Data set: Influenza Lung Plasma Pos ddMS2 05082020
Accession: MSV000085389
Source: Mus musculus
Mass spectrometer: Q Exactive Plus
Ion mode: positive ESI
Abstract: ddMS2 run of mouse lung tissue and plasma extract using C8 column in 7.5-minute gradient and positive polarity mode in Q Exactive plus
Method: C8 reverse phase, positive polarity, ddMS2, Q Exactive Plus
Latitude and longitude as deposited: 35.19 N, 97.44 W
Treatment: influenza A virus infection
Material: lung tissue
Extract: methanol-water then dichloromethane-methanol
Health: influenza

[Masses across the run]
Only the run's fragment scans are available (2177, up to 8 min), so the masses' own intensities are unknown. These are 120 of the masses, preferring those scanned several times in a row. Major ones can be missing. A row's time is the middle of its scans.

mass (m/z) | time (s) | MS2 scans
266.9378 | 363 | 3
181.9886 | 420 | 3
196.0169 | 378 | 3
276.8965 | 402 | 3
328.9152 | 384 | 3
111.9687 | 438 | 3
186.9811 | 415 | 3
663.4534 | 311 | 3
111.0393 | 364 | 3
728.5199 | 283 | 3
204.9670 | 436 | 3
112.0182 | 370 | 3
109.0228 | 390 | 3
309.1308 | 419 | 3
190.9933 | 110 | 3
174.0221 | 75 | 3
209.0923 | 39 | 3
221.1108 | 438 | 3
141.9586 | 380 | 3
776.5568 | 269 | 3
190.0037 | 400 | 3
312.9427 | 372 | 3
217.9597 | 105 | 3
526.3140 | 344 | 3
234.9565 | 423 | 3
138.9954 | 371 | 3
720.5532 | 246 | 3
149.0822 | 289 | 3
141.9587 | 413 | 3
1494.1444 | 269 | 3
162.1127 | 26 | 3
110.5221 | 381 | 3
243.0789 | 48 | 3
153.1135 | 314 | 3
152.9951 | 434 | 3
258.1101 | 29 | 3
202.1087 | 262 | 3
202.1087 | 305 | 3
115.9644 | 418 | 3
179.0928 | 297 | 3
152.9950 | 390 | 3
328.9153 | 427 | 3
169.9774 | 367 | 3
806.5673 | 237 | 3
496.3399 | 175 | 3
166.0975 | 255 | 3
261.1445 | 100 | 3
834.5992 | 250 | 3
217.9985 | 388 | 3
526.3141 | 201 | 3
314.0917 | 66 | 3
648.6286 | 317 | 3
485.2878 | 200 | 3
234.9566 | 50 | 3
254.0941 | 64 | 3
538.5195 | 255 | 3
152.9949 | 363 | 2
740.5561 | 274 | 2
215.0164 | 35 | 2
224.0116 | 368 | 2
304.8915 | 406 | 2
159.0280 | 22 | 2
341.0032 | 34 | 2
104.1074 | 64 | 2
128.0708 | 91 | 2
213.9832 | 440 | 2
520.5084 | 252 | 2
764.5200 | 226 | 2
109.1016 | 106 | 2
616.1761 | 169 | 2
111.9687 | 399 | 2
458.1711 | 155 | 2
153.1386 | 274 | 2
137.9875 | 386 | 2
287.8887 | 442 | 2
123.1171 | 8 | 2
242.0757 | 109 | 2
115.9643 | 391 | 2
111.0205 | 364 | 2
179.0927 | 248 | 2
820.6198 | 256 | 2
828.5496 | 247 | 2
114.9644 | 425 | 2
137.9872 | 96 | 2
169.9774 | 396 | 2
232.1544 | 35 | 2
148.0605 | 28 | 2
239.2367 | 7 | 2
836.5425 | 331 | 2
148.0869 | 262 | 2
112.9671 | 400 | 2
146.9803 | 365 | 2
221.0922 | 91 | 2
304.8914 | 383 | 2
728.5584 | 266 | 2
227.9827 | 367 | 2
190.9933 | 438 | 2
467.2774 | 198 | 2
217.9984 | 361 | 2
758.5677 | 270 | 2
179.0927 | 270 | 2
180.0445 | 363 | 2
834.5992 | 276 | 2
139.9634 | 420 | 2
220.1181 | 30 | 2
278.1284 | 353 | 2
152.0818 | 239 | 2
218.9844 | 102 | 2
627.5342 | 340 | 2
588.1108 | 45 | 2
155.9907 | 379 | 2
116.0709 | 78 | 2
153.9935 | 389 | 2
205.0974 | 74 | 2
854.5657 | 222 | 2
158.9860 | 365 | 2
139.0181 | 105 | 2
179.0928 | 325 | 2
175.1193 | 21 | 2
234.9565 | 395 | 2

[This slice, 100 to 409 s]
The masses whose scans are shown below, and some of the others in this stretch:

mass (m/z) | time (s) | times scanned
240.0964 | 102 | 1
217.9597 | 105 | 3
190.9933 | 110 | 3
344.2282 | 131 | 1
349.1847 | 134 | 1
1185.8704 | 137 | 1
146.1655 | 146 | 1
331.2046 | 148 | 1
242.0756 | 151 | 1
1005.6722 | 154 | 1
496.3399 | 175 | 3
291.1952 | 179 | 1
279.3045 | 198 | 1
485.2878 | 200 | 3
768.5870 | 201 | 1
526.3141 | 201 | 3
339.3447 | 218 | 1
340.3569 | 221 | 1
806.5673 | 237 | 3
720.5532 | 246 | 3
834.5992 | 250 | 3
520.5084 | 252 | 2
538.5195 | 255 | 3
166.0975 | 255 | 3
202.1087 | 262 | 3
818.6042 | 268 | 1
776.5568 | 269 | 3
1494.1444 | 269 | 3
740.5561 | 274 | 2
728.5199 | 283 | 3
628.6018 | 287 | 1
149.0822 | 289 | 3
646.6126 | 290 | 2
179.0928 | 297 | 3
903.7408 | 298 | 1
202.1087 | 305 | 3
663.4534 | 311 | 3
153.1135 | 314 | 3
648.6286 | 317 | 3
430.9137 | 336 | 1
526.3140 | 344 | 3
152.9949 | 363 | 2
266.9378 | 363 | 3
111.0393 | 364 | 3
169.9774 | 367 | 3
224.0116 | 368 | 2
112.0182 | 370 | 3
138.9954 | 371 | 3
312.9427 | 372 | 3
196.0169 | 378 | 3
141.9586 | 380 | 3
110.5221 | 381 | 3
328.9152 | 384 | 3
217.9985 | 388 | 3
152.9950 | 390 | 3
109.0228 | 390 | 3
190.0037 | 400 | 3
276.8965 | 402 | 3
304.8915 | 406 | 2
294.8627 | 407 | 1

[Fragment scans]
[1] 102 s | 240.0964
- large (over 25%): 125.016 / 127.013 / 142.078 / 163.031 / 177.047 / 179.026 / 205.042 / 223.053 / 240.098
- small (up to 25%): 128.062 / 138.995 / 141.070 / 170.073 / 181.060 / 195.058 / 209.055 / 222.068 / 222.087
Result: Likely Ketamine, CNC1(c2ccccc2Cl)CCCCC1=O (C13H16ClNO, [M+H]+). Likely class: Benzene and substituted derivatives. What was isolated is the M+2 isotope of that ion.

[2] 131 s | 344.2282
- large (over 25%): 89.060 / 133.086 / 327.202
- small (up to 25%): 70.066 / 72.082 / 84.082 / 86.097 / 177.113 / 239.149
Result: C14H30O8, seen as [M+NH4]+; assigned to heptaethylene glycol, OCCOCCOCCOCCOCCOCCOCCO. Likely class: Organooxygen compounds.
Peak assignments: 177.113: C8H17O4+ | 133.086: C6H13O3+ | 89.060: C4H9O2+
Structure candidates for C14H30O8 [M+NH4]+, most likely first: heptaethylene glycol, OCCOCCOCCOCCOCCOCCOCCO: 0.94 | none of these: 0.06

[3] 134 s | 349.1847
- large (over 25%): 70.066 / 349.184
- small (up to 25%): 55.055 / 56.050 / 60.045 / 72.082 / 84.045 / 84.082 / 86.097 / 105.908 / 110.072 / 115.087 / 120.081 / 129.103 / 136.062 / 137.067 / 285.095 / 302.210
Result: Comes out with scan 2, and the two masses fit one molecule, C14H30O8, as [M+NH4]+ there and [M+Na]+ here. Without that clue: Low-mass fragments fit 129.103 C6H13N2O+, 120.081 C8H10N+, 115.087 C5H11N2O+, 110.072 C5H8N3+, 86.097 C5H12N+, 84.082 C5H10N+, 84.045 C4H6NO+, 72.082 C4H10N+, 70.066 C4H8N+, 60.045 C2H6NO+, 56.050 C3H6N+, 55.055 C4H7+. Often a marker: 120.081 (phenylalanine immonium), 86.097 (leucine or isoleucine immonium), 84.082 (lysine or pipecolate immonium); isomers are possible. No formula scored well. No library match.

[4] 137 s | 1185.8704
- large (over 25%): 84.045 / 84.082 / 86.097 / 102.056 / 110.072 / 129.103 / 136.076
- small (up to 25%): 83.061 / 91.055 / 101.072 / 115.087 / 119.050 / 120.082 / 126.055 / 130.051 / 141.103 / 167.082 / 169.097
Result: Low-mass fragments fit 130.051 C5H8NO3+, 129.103 C6H13N2O+, 120.082 C8H10N+, 115.087 C5H11N2O+, 110.072 C5H8N3+, 102.056 C4H8NO2+, 101.072 C4H9N2O+, 91.055 C7H7+, 86.097 C5H12N+, 84.082 C5H10N+, 84.045 C4H6NO+, 83.061 C4H7N2+. Often a marker: 110.072 (histidine immonium), 91.055 (benzyl or tropylium), 86.097 (leucine or isoleucine immonium); isomers are possible. No formula scored well. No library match.

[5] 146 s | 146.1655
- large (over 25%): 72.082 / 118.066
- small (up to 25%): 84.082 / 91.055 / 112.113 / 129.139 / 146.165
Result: C7H19N3, seen as [M+H]+; assigned to spermidine, NCCCCNCCCN. Much of the strong signal is not assigned to this ion.

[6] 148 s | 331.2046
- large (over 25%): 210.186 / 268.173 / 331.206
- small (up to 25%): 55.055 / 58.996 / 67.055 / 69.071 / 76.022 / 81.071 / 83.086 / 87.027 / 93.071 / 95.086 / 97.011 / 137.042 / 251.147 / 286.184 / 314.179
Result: Likely formula C16H30N2O3S ([M+H]+, ion C16H31N2O3S+).
Peak assignments: 331.206: C16H31N2O3S+ (precursor) | 286.184: C15H28NO2S+ | 268.173: C15H26NOS+ | 210.186: C13H24NO+ | 137.042: C8H9S+ | 97.011: C5H5S+ | 95.086: C7H11+ | 93.071: C7H9+ | 87.027: C4H7S+ | 83.086: C6H11+ | 81.071: C6H9+ | 76.022: C2H6NS+ | 69.071: C5H9+ | 67.055: C5H7+ | 58.996: C2H3S+ | 55.055: C4H7+

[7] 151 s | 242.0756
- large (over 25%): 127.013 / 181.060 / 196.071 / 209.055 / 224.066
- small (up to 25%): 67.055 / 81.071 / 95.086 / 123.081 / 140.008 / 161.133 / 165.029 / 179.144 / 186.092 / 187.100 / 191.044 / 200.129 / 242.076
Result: Neutral losses: H2O to 224.066, CH2O2 to 196.071. No formula scored well. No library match.

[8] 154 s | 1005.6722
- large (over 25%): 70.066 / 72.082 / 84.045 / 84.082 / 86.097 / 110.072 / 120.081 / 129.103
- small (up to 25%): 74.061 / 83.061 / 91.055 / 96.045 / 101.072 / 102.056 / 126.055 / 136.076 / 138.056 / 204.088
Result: Low-mass fragments fit 138.056 C7H8NO2+, 136.076 C8H10NO+, 129.103 C6H13N2O+, 126.055 C6H8NO2+, 120.081 C8H10N+, 110.072 C5H8N3+, 102.056 C4H8NO2+, 101.072 C4H9N2O+, 96.045 C5H6NO+, 91.055 C7H7+, 86.097 C5H12N+, 84.082 C5H10N+, 84.045 C4H6NO+, 83.061 C4H7N2+, 74.061 C3H8NO+, 72.082 C4H10N+, 70.066 C4H8N+. Often a marker: 136.076 (tyrosine immonium), 120.081 (phenylalanine immonium), 110.072 (histidine immonium); isomers are possible. No formula scored well. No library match.

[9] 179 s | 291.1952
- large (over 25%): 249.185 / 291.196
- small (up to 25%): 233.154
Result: Ion formula C18H27O3+; adduct and structure open.

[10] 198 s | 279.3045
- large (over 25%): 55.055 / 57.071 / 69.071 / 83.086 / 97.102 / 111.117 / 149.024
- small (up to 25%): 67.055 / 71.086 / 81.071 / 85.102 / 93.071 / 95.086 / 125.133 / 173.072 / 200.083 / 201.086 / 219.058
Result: Ion formula C20H39+; adduct and structure open.
Peak assignments: 125.133: C9H17+ | 111.117: C8H15+ | 97.102: C7H13+ | 95.086: C7H11+ | 85.102: C6H13+ | 83.086: C6H11+ | 81.071: C6H9+ | 71.086: C5H11+ | 69.071: C5H9+ | 67.055: C5H7+ | 57.071: C4H9+ | 55.055: C4H7+

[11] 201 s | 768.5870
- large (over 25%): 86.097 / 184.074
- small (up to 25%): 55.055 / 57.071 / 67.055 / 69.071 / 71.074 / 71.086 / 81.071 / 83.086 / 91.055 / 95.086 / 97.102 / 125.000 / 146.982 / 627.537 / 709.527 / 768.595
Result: Ion formula probably C44H83NO7P+. Likely class: Glycerophospholipids.
Peak assignments: 768.595: C44H83NO7P+ (precursor) | 627.537: C41H71O4+ | 184.074: C5H15NO4P+ | 125.000: C2H6O4P+ | 97.102: C7H13+ | 95.086: C7H11+ | 91.055: C7H7+ | 86.097: C5H12N+ | 83.086: C6H11+ | 81.071: C6H9+ | 71.086: C5H11+ | 69.071: C5H9+ | 67.055: C5H7+ | 57.071: C4H9+ | 55.055: C4H7+

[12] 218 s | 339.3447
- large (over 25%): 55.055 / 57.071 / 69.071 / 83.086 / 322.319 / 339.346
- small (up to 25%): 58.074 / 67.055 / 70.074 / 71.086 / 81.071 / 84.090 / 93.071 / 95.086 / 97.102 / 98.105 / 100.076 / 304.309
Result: Lipid FA 22:1 amide (C22H43NO, [M+H]+); chains and positions are not fixed. What was isolated is the M+1 isotope of that ion.

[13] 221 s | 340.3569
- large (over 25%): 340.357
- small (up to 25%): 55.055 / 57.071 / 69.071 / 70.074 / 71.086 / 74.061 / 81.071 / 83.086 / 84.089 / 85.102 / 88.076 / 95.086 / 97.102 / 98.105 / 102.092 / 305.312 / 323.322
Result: Formula candidates: C22H46NO+, score 0.75. If right, neutral C22H45NO, [M+H]+. Assuming C22H46NO+: fragments: 102.092 C5H12NO+, 97.102 C7H13+, 95.086 C7H11+, 88.076 C4H10NO+, 85.102 C6H13+, 83.086 C6H11+, 81.071 C6H9+, 74.061 C3H8NO+, 71.086 C5H11+, 69.071 C5H9+, 57.071 C4H9+, 55.055 C4H7+. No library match.

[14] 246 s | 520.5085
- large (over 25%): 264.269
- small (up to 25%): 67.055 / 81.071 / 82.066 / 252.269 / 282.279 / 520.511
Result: Ion formula C34H66NO2+; adduct and structure open.

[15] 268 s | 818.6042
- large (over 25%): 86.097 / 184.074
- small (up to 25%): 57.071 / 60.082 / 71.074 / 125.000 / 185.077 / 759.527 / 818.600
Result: Likely formula C48H84NO7P ([M+H]+, ion C48H85NO7P+). Likely class: Glycerophospholipids.
Peak assignments: 184.074: C5H15NO4P+ | 125.000: C2H6O4P+ | 86.097: C5H12N+ | 60.082: C3H10N+ | 57.071: C4H9+

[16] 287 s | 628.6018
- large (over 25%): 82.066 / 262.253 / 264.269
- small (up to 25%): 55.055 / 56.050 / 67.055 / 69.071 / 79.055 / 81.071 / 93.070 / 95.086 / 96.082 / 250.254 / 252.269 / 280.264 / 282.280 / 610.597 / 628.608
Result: Ion formula C42H78NO2+; adduct and structure open.
Peak assignments: 628.608: C42H78NO2+ (precursor) | 610.597: C42H76NO+ | 282.280: C18H36NO+ | 280.264: C18H34NO+ | 264.269: C18H34N+ | 252.269: C17H34N+ | 250.254: C17H32N+ | 96.082: C6H10N+ | 95.086: C7H11+ | 93.070: C7H9+ | 82.066: C5H8N+ | 81.071: C6H9+ | 79.055: C6H7+ | 69.071: C5H9+ | 67.055: C5H7+ | 56.050: C3H6N+ | 55.055: C4H7+

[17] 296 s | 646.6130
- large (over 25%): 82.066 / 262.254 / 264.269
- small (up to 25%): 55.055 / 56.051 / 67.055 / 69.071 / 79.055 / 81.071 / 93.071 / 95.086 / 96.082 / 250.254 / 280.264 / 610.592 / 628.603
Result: ceramide; Cer 42:3;O2; C42H79NO3; [M+H]+.
Peak assignments: 280.264: C18H34NO+ | 262.254: C18H32N+ | 250.254: C17H32N+ | 96.082: C6H10N+ | 95.086: C7H11+ | 93.071: C7H9+ | 82.066: C5H8N+ | 81.071: C6H9+ | 79.055: C6H7+ | 69.071: C5H9+ | 67.055: C5H7+ | 56.051: C3H6N+ | 55.055: C4H7+

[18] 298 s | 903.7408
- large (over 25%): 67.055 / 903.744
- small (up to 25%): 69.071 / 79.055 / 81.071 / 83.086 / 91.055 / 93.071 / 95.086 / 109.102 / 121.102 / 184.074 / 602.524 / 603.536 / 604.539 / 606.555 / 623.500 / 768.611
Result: Likely formula C57H100O6 ([M+Na]+, ion C57H100NaO6+). Likely class: Glycerolipids.
Peak assignments: 903.744: C57H100NaO6+ (precursor) | 603.536: C37H72NaO4+ | 121.102: C9H13+ | 109.102: C8H13+ | 95.086: C7H11+ | 93.071: C7H9+ | 91.055: C7H7+ | 83.086: C6H11+ | 81.071: C6H9+ | 79.055: C6H7+ | 69.071: C5H9+ | 67.055: C5H7+

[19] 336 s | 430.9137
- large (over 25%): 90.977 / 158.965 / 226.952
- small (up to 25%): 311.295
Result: Likely salt cluster ion.

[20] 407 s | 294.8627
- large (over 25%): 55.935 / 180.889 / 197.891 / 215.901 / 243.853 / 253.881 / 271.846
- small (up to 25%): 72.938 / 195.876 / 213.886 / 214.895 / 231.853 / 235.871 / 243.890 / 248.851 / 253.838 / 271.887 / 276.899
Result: Likely inorganic or metal-containing ion.

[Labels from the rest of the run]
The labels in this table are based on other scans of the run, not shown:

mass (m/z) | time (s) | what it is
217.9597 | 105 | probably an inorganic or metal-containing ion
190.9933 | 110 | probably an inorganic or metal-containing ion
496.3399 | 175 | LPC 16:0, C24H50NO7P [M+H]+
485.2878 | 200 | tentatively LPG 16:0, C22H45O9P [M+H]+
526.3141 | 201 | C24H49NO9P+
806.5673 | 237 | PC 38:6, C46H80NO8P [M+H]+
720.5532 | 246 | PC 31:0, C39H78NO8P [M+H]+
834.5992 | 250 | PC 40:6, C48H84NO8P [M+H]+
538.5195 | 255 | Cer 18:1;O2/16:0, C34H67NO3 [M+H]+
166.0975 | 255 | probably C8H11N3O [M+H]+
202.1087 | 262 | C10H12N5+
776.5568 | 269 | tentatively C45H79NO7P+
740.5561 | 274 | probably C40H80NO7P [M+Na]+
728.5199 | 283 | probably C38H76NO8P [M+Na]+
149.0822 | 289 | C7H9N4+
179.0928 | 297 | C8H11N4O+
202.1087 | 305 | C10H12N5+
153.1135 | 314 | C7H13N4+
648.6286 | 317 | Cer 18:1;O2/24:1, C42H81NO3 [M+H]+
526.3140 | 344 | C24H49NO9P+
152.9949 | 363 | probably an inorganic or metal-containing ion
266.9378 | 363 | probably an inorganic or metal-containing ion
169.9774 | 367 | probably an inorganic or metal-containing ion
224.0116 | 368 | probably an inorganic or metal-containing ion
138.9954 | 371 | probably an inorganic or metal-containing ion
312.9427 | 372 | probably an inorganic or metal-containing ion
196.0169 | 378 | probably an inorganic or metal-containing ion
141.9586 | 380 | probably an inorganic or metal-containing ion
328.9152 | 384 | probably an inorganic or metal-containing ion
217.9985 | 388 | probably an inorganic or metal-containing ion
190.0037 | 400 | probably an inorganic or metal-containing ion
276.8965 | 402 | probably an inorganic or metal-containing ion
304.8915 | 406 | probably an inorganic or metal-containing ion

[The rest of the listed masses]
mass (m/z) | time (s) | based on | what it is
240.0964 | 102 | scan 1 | perhaps an isotope peak of C13H17ClNO+
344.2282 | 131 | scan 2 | heptaethylene glycol, C14H30O8 [M+NH4]+, usually a lab contaminant
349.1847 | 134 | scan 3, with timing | probably [M+Na]+ of the molecule that gives 344.2282 (heptaethylene glycol), usually a lab contaminant
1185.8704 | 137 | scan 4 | no label
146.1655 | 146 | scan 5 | likely spermidine, C7H19N3 [M+H]+ (the spectrum may be mixed)
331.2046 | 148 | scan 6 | probably C16H30N2O3S [M+H]+
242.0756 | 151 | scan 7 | no label
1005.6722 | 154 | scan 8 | no label
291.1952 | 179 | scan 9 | probably C18H27O3+
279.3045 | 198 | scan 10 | C20H39+
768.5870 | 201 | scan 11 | tentatively C44H83NO7P+
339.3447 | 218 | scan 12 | perhaps an isotope peak of C22H44NO+
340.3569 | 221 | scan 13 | no label
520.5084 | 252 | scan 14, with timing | probably [M+H-H2O]+ of the molecule that gives 538.5195 (Cer 18:1;O2/16:0)
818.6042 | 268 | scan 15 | probably C48H84NO7P [M+H]+
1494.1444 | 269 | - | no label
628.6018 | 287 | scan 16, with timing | probably [M+H-H2O]+ of the molecule that gives 646.6126 (Cer 42:3;O2)
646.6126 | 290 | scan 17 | Cer 42:3;O2, C42H79NO3 [M+H]+
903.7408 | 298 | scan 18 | probably C57H100O6 [M+Na]+
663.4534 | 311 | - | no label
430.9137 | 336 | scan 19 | probably a salt cluster ion
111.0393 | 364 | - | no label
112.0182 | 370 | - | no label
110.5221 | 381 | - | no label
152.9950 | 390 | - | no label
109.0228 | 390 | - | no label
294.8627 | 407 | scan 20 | probably an inorganic or metal-containing ion

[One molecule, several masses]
- At 131 s, 2 masses probably come from one molecule, heptaethylene glycol (C14H30O8), usually a lab contaminant: 344.2282 [M+NH4]+ and 349.1847 [M+Na]+.
- At 255 s, 2 masses probably come from one molecule, Cer 18:1;O2/16:0 (C34H67NO3): 538.5195 [M+H]+ and 520.5084 [M+H-H2O]+.
- At 290 s, 2 masses probably come from one molecule, Cer 42:3;O2 (C42H79NO3): 646.6126 [M+H]+ and 628.6018 [M+H-H2O]+.